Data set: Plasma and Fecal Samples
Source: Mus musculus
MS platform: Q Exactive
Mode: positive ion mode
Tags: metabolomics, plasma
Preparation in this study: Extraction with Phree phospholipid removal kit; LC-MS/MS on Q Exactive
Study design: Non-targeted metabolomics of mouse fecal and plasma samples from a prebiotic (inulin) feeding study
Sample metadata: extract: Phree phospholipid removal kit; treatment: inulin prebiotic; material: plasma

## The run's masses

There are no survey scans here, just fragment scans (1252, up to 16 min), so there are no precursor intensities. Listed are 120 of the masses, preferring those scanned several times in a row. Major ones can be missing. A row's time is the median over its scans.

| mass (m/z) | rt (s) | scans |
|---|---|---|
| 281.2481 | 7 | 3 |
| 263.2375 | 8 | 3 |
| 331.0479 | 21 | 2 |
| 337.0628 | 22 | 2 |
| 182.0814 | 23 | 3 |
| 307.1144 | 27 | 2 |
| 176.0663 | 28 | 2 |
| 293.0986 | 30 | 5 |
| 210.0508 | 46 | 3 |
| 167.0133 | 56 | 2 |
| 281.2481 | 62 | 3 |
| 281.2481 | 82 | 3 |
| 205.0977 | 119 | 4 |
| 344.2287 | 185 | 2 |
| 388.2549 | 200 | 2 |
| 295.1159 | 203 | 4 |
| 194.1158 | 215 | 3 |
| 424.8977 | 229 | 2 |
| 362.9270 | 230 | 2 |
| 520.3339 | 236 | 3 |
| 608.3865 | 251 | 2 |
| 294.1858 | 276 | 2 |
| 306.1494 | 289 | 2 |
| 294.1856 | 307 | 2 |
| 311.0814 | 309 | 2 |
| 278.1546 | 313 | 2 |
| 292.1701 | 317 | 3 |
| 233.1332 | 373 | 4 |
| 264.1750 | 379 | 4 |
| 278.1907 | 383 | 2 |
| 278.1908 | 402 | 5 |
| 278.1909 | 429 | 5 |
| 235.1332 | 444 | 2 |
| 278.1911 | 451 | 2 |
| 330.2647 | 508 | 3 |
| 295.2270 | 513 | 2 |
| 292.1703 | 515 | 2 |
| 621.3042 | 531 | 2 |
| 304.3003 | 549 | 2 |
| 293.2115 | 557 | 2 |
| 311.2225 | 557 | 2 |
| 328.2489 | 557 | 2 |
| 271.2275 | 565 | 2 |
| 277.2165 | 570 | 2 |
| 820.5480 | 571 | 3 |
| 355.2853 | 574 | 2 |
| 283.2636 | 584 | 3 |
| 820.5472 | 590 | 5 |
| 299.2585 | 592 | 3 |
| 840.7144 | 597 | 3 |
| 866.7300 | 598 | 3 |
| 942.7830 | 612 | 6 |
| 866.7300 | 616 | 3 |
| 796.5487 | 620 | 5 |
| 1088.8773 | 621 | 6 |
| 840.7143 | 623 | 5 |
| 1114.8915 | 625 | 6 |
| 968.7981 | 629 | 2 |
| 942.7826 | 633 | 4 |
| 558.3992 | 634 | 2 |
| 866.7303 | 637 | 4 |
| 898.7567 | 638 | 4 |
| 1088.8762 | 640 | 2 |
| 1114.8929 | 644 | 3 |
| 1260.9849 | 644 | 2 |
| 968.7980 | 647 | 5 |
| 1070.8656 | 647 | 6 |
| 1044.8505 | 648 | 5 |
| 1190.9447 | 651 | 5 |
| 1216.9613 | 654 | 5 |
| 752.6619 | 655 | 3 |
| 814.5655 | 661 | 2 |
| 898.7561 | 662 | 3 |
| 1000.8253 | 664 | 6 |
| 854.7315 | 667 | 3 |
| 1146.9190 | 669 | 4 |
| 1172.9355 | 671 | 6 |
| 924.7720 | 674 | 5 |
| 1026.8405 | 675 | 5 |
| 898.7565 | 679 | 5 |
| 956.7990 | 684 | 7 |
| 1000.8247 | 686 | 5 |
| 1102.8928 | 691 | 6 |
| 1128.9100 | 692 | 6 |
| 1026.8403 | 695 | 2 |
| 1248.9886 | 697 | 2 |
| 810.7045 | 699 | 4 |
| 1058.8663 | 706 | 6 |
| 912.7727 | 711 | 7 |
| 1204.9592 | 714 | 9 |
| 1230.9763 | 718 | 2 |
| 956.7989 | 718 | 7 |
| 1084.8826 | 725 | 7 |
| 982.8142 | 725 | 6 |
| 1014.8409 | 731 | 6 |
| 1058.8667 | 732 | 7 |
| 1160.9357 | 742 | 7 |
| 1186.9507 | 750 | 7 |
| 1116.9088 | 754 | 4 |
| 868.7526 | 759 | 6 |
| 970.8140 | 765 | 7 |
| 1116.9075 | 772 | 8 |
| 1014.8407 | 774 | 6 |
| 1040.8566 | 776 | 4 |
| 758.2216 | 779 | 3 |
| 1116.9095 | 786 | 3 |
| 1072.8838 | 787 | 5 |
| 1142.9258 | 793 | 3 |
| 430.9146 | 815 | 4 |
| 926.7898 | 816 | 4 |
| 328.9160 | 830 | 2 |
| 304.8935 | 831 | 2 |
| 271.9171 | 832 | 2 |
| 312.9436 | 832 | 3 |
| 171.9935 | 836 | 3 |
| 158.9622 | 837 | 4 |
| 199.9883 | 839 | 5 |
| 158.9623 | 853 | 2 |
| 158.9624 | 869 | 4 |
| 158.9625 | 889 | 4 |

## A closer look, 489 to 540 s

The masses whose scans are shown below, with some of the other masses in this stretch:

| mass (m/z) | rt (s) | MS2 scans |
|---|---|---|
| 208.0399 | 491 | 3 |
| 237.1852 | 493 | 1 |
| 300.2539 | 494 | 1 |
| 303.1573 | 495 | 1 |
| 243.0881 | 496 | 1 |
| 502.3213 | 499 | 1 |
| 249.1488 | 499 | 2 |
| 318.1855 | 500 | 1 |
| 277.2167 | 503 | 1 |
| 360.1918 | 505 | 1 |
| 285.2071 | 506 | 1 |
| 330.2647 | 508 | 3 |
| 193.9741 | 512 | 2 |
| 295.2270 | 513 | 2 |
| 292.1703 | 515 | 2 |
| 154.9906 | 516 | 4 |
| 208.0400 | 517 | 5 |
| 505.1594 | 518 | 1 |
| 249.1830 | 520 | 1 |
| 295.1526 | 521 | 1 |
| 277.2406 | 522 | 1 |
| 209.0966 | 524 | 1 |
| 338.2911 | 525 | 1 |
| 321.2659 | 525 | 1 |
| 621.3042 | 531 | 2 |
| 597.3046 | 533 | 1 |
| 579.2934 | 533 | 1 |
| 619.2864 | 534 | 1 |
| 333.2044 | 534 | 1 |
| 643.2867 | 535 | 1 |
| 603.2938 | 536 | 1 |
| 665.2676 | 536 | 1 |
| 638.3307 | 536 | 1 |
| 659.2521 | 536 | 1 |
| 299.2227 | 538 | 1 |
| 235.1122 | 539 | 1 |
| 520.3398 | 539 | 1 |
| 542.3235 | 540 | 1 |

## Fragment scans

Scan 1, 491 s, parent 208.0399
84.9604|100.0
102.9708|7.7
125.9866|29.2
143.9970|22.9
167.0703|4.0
Reads as inorganic or metal-containing ion. (p = 0.80)

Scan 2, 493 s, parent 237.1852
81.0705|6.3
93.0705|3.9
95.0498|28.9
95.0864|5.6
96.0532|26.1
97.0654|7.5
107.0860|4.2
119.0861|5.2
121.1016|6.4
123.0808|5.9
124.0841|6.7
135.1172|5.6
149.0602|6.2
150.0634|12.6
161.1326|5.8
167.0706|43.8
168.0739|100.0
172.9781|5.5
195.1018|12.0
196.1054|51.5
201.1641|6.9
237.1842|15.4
Ion C15H25O2+, likely [M+H]+ of C15H24O2; structure open. Some main peaks are unassigned, so the spectrum may be mixed.

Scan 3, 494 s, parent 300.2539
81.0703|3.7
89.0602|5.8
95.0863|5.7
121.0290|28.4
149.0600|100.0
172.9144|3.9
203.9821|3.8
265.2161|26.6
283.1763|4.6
Tentative composition C17H34NO3+.

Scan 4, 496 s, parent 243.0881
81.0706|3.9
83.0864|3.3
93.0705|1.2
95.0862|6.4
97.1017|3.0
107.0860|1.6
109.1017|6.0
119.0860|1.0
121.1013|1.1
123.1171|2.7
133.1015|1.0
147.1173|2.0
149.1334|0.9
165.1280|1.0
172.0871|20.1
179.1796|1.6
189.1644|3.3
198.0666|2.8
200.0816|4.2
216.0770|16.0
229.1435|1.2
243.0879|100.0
Tentatively lumichrome, Cc1cc2nc3[nH]c(=O)[nH]c(=O)c3nc2cc1C (C12H10N4O2, [M+H]+). (p = 0.63).
Chance of each structure for C12H10N4O2 [M+H]+: lumichrome, Cc1cc2nc3[nH]c(=O)[nH]c(=O)c3nc2cc1C, p=63% | 8,9-dimethyl-1H-pyrimido[5,4-c]cinnoline-2,4-dione, Cc1cc2nnc3c(=O)[nH]c(=O)[nH]c3c2cc1C, p=12% | 1,8-dimethylbenzo[g]pteridine-2,4-dione, Cc1ccc2nc3c(=O)[nH]c(=O)n(C)c3nc2c1, p=5% | other, p=20%
Annotated peaks: 119.0860 C9H11+ | 172.0871 C10H10N3+ | 198.0666 C11H8N3O+ | 200.0816 C11H10N3O+ | 216.0770 C11H10N3O2+ | 243.0879 precursor

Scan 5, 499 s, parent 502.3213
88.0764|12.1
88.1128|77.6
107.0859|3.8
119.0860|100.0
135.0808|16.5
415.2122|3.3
Candidate ion formulas, none certain: C26H48NO6S+, score 0.64. Assuming C26H48NO6S+: fragments: 135.0808 C9H11O+, 119.0860 C9H11+, 88.1128 C5H14N+, 88.0764 C4H10NO+. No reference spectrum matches.

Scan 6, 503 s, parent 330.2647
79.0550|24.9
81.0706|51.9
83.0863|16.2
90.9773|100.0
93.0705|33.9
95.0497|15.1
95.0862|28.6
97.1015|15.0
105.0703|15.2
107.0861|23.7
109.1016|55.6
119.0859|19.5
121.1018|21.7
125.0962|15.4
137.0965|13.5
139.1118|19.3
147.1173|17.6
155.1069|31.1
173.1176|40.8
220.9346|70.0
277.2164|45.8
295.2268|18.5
Ion C18H36NO4+, likely [M+NH4]+ of C18H32O4; structure open. (p = 0.96).
Annotated peaks: 79.0550 C6H7+ | 81.0706 C6H9+ | 83.0863 C6H11+ | 93.0705 C7H9+ | 95.0497 C6H7O+ | 95.0862 C7H11+ | 97.1015 C7H13+ | 105.0703 C8H9+ | 107.0861 C8H11+ | 109.1016 C8H13+ | 119.0859 C9H11+ | 121.1018 C9H13+ | 125.0962 C8H13O+ | 137.0965 C9H13O+ | 139.1118 C9H15O+ | 147.1173 C11H15+ | 155.1069 C9H15O2+ | 173.1176 C9H17O3+ | 277.2164 C18H29O2+ | 295.2268 C18H31O3+

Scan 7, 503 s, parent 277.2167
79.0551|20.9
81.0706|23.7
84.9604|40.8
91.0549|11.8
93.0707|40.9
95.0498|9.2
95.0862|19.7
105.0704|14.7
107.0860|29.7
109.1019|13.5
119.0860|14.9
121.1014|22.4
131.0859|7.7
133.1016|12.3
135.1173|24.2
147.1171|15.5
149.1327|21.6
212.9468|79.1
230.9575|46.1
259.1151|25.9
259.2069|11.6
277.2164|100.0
Appears at about the same time as scan 6, and the two masses fit one molecule, C18H32O4, as [M+NH4]+ there and [M+H-2H2O]+ here. The ion is then C18H29O2+.
Annotated peaks: 79.0551 C6H7+ | 81.0706 C6H9+ | 91.0549 C7H7+ | 93.0707 C7H9+ | 95.0498 C6H7O+ | 95.0862 C7H11+ | 105.0704 C8H9+ | 107.0860 C8H11+ | 109.1019 C8H13+ | 119.0860 C9H11+ | 121.1014 C9H13+ | 131.0859 C10H11+ | 133.1016 C10H13+ | 135.1173 C10H15+ | 147.1171 C11H15+ | 149.1327 C11H17+ | 259.2069 C18H27O+ | 277.2164 precursor

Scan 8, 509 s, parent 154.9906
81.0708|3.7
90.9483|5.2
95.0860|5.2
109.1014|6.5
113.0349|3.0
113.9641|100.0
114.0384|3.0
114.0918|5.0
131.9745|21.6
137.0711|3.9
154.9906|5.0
Probably not a sample metabolite as such: iron adduct ion, FeC4H7N2O+. (p = 0.92)

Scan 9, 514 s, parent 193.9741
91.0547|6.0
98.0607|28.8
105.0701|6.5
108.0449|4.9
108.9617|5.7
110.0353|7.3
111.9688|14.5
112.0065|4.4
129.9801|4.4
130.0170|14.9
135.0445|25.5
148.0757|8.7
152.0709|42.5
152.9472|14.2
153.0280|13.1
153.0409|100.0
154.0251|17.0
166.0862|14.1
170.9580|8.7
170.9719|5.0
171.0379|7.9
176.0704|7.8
No confident formula. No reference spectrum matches.

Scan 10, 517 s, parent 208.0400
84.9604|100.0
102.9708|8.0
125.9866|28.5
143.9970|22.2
Probably not a sample metabolite as such: calcium adduct ion, CaC7H10N3O2+. (p = 0.80)

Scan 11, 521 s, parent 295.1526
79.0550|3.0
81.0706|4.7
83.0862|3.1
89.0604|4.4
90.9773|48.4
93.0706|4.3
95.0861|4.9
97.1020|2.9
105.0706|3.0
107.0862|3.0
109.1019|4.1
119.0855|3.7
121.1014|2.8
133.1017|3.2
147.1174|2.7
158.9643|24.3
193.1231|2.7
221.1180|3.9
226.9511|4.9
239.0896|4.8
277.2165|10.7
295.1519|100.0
Mass differences fit C4H8 to 239.0896. Small ions: 147.1174 C11H15+, 133.1017 C10H13+, 121.1014 C9H13+, 119.0855 C9H11+, 109.1019 C8H13+, 107.0862 C8H11+, 105.0706 C8H9+, 97.1020 C7H13+, 95.0861 C7H11+, 93.0706 C7H9+, 89.0604 C4H9O2+, 83.0862 C6H11+, 81.0706 C6H9+, 79.0550 C6H7+. No confident formula. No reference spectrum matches.

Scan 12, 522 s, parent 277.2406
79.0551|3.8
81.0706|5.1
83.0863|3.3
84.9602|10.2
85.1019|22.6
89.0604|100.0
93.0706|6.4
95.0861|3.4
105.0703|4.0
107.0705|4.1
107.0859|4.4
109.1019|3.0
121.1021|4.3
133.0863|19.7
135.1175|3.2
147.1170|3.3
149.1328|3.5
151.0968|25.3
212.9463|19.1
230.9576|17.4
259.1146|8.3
Small ions: 85.1019 C6H13+. No confident formula. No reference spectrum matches.

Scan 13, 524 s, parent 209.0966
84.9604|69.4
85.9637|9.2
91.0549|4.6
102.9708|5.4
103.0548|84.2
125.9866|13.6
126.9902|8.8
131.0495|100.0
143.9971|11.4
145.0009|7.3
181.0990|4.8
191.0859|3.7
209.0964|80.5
Tentatively Chalcone, O=C(C=Cc1ccccc1)c1ccccc1 (C15H12O, [M+H]+). (p = 0.59).
Chance of each structure for C15H12O [M+H]+: Chalcone, O=C(C=Cc1ccccc1)c1ccccc1, p=59% | 3,3-diphenylprop-1-en-1-one, O=C=CC(c1ccccc1)c1ccccc1, p=5% | other, p=36%
Annotated peaks: 91.0549 C7H7+ | 103.0548 C8H7+ | 131.0495 C9H7O+ | 209.0964 precursor

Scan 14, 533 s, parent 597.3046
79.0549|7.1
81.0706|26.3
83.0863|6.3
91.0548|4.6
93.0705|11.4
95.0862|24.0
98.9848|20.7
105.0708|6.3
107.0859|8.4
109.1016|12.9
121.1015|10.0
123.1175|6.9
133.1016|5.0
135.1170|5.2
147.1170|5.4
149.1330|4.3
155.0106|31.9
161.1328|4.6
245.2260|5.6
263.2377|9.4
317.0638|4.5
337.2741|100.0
Tentatively the lipid LPI 18:2 (C27H49O12P, [M+H]+). (p = 0.64).
Annotated peaks: 79.0549 C6H7+ | 81.0706 C6H9+ | 83.0863 C6H11+ | 91.0548 C7H7+ | 93.0705 C7H9+ | 95.0862 C7H11+ | 98.9848 H4O4P+ | 105.0708 C8H9+ | 107.0859 C8H11+ | 109.1016 C8H13+ | 121.1015 C9H13+ | 123.1175 C9H15+ | 133.1016 C10H13+ | 135.1170 C10H15+ | 147.1170 C11H15+ | 149.1330 C11H17+ | 155.0106 C3H8O5P+ | 161.1328 C12H17+ | 263.2377 C18H31O+ | 317.0638 C9H18O10P+ | 337.2741 C21H37O3+

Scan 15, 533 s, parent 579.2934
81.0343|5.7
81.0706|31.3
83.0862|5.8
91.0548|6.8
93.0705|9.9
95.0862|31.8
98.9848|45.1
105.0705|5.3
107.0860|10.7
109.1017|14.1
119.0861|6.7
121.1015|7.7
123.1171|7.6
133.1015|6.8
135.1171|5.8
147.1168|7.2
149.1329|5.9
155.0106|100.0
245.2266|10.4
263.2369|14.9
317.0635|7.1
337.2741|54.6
Appears at about the same time as scan 14, and the two masses fit one molecule, C27H49O12P, as [M+H]+ there and [M+H-H2O]+ here. The ion is then C27H48O11P+.
Annotated peaks: 81.0343 C5H5O+ | 81.0706 C6H9+ | 83.0862 C6H11+ | 91.0548 C7H7+ | 93.0705 C7H9+ | 95.0862 C7H11+ | 98.9848 H4O4P+ | 105.0705 C8H9+ | 107.0860 C8H11+ | 109.1017 C8H13+ | 119.0861 C9H11+ | 121.1015 C9H13+ | 123.1171 C9H15+ | 133.1015 C10H13+ | 135.1171 C10H15+ | 147.1168 C11H15+ | 149.1329 C11H17+ | 155.0106 C3H8O5P+ | 245.2266 C18H29+ | 263.2369 C18H31O+ | 317.0635 C9H18O10P+ | 337.2741 C21H37O3+

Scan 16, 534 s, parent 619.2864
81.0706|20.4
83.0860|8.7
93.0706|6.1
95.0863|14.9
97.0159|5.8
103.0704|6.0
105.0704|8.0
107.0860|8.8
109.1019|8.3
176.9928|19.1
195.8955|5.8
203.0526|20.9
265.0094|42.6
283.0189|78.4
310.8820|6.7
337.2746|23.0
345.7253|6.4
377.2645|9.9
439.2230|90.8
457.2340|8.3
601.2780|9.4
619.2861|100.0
Appears at about the same time as scan 14, and the two masses fit one molecule, C27H49O12P, as [M+H]+ there and [M+Na]+ here. Tentatively the lipid LPI 18:2 (C27H49O12P, [M+Na]+). (p = 0.57).
Annotated peaks: 81.0706 C6H9+ | 83.0860 C6H11+ | 93.0706 C7H9+ | 95.0863 C7H11+ | 105.0704 C8H9+ | 107.0860 C8H11+ | 109.1019 C8H13+ | 176.9928 C3H7NaO5P+ | 203.0526 C6H12NaO6+ | 265.0094 C6H11NaO8P+ | 283.0189 C6H13NaO9P+ | 337.2746 C21H37O3+ | 439.2230 C21H37NaO6P+ | 457.2340 C21H39NaO7P+ | 601.2780 C27H47NaO11P+ | 619.2861 precursor

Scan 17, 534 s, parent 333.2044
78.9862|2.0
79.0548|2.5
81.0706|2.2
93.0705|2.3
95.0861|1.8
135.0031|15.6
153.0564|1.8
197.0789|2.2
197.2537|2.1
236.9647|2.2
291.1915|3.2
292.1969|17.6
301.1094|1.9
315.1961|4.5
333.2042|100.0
Tentative composition C18H30NaO4+. This spectrum alone may not be enough to confirm it.

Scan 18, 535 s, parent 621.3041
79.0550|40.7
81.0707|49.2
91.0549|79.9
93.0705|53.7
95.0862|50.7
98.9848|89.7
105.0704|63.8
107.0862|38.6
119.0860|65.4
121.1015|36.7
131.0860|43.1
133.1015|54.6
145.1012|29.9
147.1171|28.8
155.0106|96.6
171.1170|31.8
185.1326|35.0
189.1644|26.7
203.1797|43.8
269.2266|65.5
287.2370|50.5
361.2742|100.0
Tentatively the lipid LPI 20:4 (C29H49O12P, [M+H]+). (p = 0.64).
Annotated peaks: 79.0550 C6H7+ | 81.0707 C6H9+ | 91.0549 C7H7+ | 93.0705 C7H9+ | 95.0862 C7H11+ | 98.9848 H4O4P+ | 105.0704 C8H9+ | 107.0862 C8H11+ | 119.0860 C9H11+ | 121.1015 C9H13+ | 131.0860 C10H11+ | 133.1015 C10H13+ | 145.1012 C11H13+ | 147.1171 C11H15+ | 155.0106 C3H8O5P+ | 171.1170 C13H15+ | 185.1326 C14H17+ | 189.1644 C14H21+ | 203.1797 C15H23+ | 269.2266 C20H29+ | 287.2370 C20H31O+ | 361.2742 C23H37O3+

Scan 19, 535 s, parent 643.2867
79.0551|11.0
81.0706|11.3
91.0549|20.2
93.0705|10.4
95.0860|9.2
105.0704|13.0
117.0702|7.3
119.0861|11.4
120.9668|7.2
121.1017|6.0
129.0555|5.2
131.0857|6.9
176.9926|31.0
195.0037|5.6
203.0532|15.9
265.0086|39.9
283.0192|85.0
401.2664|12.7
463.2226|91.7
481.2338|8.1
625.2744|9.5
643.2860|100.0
Appears at about the same time as scan 18, and together they fit one molecule, C29H49O12P, as [M+H]+ there and [M+Na]+ here. Tentatively the lipid LPI 20:4 (C29H49O12P, [M+Na]+). (p = 0.50).
Annotated peaks: 79.0551 C6H7+ | 81.0706 C6H9+ | 91.0549 C7H7+ | 93.0705 C7H9+ | 95.0860 C7H11+ | 105.0704 C8H9+ | 117.0702 C9H9+ | 119.0861 C9H11+ | 121.1017 C9H13+ | 129.0555 C6H9O3+ | 131.0857 C10H11+ | 176.9926 C3H7NaO5P+ | 195.0037 C3H9NaO6P+ | 203.0532 C6H12NaO6+ | 265.0086 C6H11NaO8P+ | 283.0192 C6H13NaO9P+ | 463.2226 C23H37NaO6P+ | 481.2338 C23H39NaO7P+ | 643.2860 precursor

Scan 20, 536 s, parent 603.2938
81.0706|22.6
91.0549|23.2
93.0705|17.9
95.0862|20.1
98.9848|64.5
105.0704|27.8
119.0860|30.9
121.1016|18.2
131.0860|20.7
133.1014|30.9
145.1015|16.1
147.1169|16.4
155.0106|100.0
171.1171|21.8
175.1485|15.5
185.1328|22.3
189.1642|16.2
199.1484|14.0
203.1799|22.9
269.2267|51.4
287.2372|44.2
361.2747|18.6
Comes out with scan 18, and together they fit one molecule, C29H49O12P, as [M+H]+ there and [M+H-H2O]+ here. So this ion is probably C29H48O11P+.
Annotated peaks: 81.0706 C6H9+ | 91.0549 C7H7+ | 93.0705 C7H9+ | 95.0862 C7H11+ | 98.9848 H4O4P+ | 105.0704 C8H9+ | 119.0860 C9H11+ | 121.1016 C9H13+ | 131.0860 C10H11+ | 133.1014 C10H13+ | 145.1015 C11H13+ | 147.1169 C11H15+ | 155.0106 C3H8O5P+ | 171.1171 C13H15+ | 175.1485 C13H19+ | 185.1328 C14H17+ | 189.1642 C14H21+ | 199.1484 C15H19+ | 203.1799 C15H23+ | 269.2267 C20H29+ | 287.2372 C20H31O+ | 361.2747 C23H37O3+

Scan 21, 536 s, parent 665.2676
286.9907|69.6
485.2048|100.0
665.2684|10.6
Comes out with scan 18, and together they fit one molecule, C29H49O12P, as [M+H]+ there and [M+2Na-H]+ here. Without that clue: Mass differences fit C6H12O6 to 485.2048. Candidate ion formulas, none certain: C30H41N4O13+, score 0.09. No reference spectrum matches.

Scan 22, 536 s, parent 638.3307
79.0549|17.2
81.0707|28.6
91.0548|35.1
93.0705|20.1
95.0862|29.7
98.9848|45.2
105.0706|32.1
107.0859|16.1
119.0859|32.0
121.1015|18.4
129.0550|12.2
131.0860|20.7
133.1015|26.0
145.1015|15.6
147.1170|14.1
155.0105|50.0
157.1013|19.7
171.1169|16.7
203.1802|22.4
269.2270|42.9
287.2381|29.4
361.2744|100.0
Tentatively the lipid LPI 20:4 (C29H49O12P, [M+NH4]+). (p = 0.57).
Annotated peaks: 79.0549 C6H7+ | 81.0707 C6H9+ | 91.0548 C7H7+ | 93.0705 C7H9+ | 95.0862 C7H11+ | 98.9848 H4O4P+ | 105.0706 C8H9+ | 107.0859 C8H11+ | 119.0859 C9H11+ | 121.1015 C9H13+ | 129.0550 C6H9O3+ | 131.0860 C10H11+ | 133.1015 C10H13+ | 145.1015 C11H13+ | 147.1170 C11H15+ | 155.0105 C3H8O5P+ | 157.1013 C12H13+ | 171.1169 C13H15+ | 203.1802 C15H23+ | 269.2270 C20H29+ | 287.2381 C20H31O+ | 361.2744 C23H37O3+

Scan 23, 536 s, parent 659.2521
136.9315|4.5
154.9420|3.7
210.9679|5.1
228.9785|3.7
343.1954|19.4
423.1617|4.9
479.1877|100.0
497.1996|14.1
Mass differences fit C6H10O5 to 497.1996, C6H12O6 to 479.1877. No confident formula. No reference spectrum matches.

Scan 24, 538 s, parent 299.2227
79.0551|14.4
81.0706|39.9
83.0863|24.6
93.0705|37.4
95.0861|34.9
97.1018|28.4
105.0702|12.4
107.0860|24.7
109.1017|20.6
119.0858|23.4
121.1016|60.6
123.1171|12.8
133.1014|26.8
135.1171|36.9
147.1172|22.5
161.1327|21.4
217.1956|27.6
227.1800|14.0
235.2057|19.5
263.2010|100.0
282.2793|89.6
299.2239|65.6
Composition C17H31O4+; not identified further. (p = 1.00).
Annotated peaks: 79.0551 C6H7+ | 81.0706 C6H9+ | 83.0863 C6H11+ | 93.0705 C7H9+ | 95.0861 C7H11+ | 97.1018 C7H13+ | 105.0702 C8H9+ | 107.0860 C8H11+ | 109.1017 C8H13+ | 119.0858 C9H11+ | 121.1016 C9H13+ | 123.1171 C9H15+ | 133.1014 C10H13+ | 135.1171 C10H15+ | 147.1172 C11H15+ | 161.1327 C12H17+ | 217.1956 C16H25+ | 227.1800 C17H23+ | 235.2057 C16H27O+ | 263.2010 C17H27O2+ | 299.2239 precursor

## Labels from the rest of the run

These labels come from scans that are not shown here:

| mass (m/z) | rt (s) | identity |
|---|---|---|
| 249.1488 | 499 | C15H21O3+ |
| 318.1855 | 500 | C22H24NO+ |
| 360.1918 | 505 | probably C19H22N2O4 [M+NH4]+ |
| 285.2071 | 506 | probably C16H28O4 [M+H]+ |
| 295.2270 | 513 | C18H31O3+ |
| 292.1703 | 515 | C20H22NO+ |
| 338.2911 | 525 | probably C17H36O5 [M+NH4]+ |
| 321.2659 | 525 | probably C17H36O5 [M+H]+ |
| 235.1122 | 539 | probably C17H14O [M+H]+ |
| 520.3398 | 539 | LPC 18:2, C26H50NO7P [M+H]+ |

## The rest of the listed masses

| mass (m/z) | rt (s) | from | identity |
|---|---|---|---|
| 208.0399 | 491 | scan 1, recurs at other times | probably an inorganic or metal-containing ion (perhaps background, or a peak's tail) |
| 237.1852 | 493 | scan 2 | probably C15H24O2 [M+H]+ (the spectrum may be mixed) |
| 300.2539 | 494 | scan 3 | tentatively C17H34NO3+ |
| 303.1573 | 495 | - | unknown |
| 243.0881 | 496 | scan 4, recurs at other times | tentatively lumichrome, C12H10N4O2 [M+H]+ (perhaps background, or a peak's tail) |
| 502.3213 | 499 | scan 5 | unknown |
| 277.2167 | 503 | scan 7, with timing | probably [M+H-2H2O]+ of the molecule that gives 330.2647 (C18H32O4) |
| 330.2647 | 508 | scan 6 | probably C18H32O4 [M+NH4]+ |
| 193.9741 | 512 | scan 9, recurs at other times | unknown (perhaps background, or a peak's tail) |
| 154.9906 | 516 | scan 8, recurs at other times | probably an iron adduct ion (perhaps background, or a peak's tail) |
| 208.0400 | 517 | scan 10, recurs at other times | probably a calcium adduct ion (perhaps background, or a peak's tail) |
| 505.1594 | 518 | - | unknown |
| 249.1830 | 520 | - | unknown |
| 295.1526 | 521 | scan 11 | unknown |
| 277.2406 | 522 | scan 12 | unknown |
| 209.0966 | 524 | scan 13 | tentatively Chalcone, C15H12O [M+H]+ |
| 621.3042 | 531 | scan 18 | tentatively LPI 20:4, C29H49O12P [M+H]+ |
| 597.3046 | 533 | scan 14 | tentatively LPI 18:2, C27H49O12P [M+H]+ |
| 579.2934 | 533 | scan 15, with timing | probably [M+H-H2O]+ of the molecule that gives 597.3046 (tentatively LPI 18:2) |
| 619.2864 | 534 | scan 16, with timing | probably [M+Na]+ of the molecule that gives 597.3046 (tentatively LPI 18:2) |
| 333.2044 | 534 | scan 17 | tentatively C18H30NaO4+ |
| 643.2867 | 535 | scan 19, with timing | probably [M+Na]+ of the molecule that gives 621.3042 (tentatively LPI 20:4) |
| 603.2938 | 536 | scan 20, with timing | probably [M+H-H2O]+ of the molecule that gives 621.3042 (tentatively LPI 20:4) |
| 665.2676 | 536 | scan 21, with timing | probably [M+2Na-H]+ of the molecule that gives 621.3042 (tentatively LPI 20:4) |
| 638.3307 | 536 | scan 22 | tentatively LPI 20:4, C29H49O12P [M+NH4]+ |
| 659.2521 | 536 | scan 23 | unknown |
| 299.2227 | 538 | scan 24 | C17H31O4+ |
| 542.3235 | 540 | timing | probably [M+Na]+ of the molecule that gives 520.3398 (LPC 18:2) |

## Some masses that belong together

- At 508 s, 2 masses probably come from one molecule, C18H32O4: 330.2647 [M+NH4]+ and 277.2167 [M+H-2H2O]+.
- At 531 s, 4 masses probably come from one molecule, tentatively LPI 20:4 (C29H49O12P): 621.3042 [M+H]+, 643.2867 [M+Na]+, 603.2938 [M+H-H2O]+ and 665.2676 [M+2Na-H]+.
- At 533 s, 3 masses probably come from one molecule, tentatively LPI 18:2 (C27H49O12P): 597.3046 [M+H]+, 619.2864 [M+Na]+ and 579.2934 [M+H-H2O]+.
- At 539 s, 2 masses probably come from one molecule, LPC 18:2 (C26H50NO7P): 520.3398 [M+H]+ and 542.3235 [M+Na]+.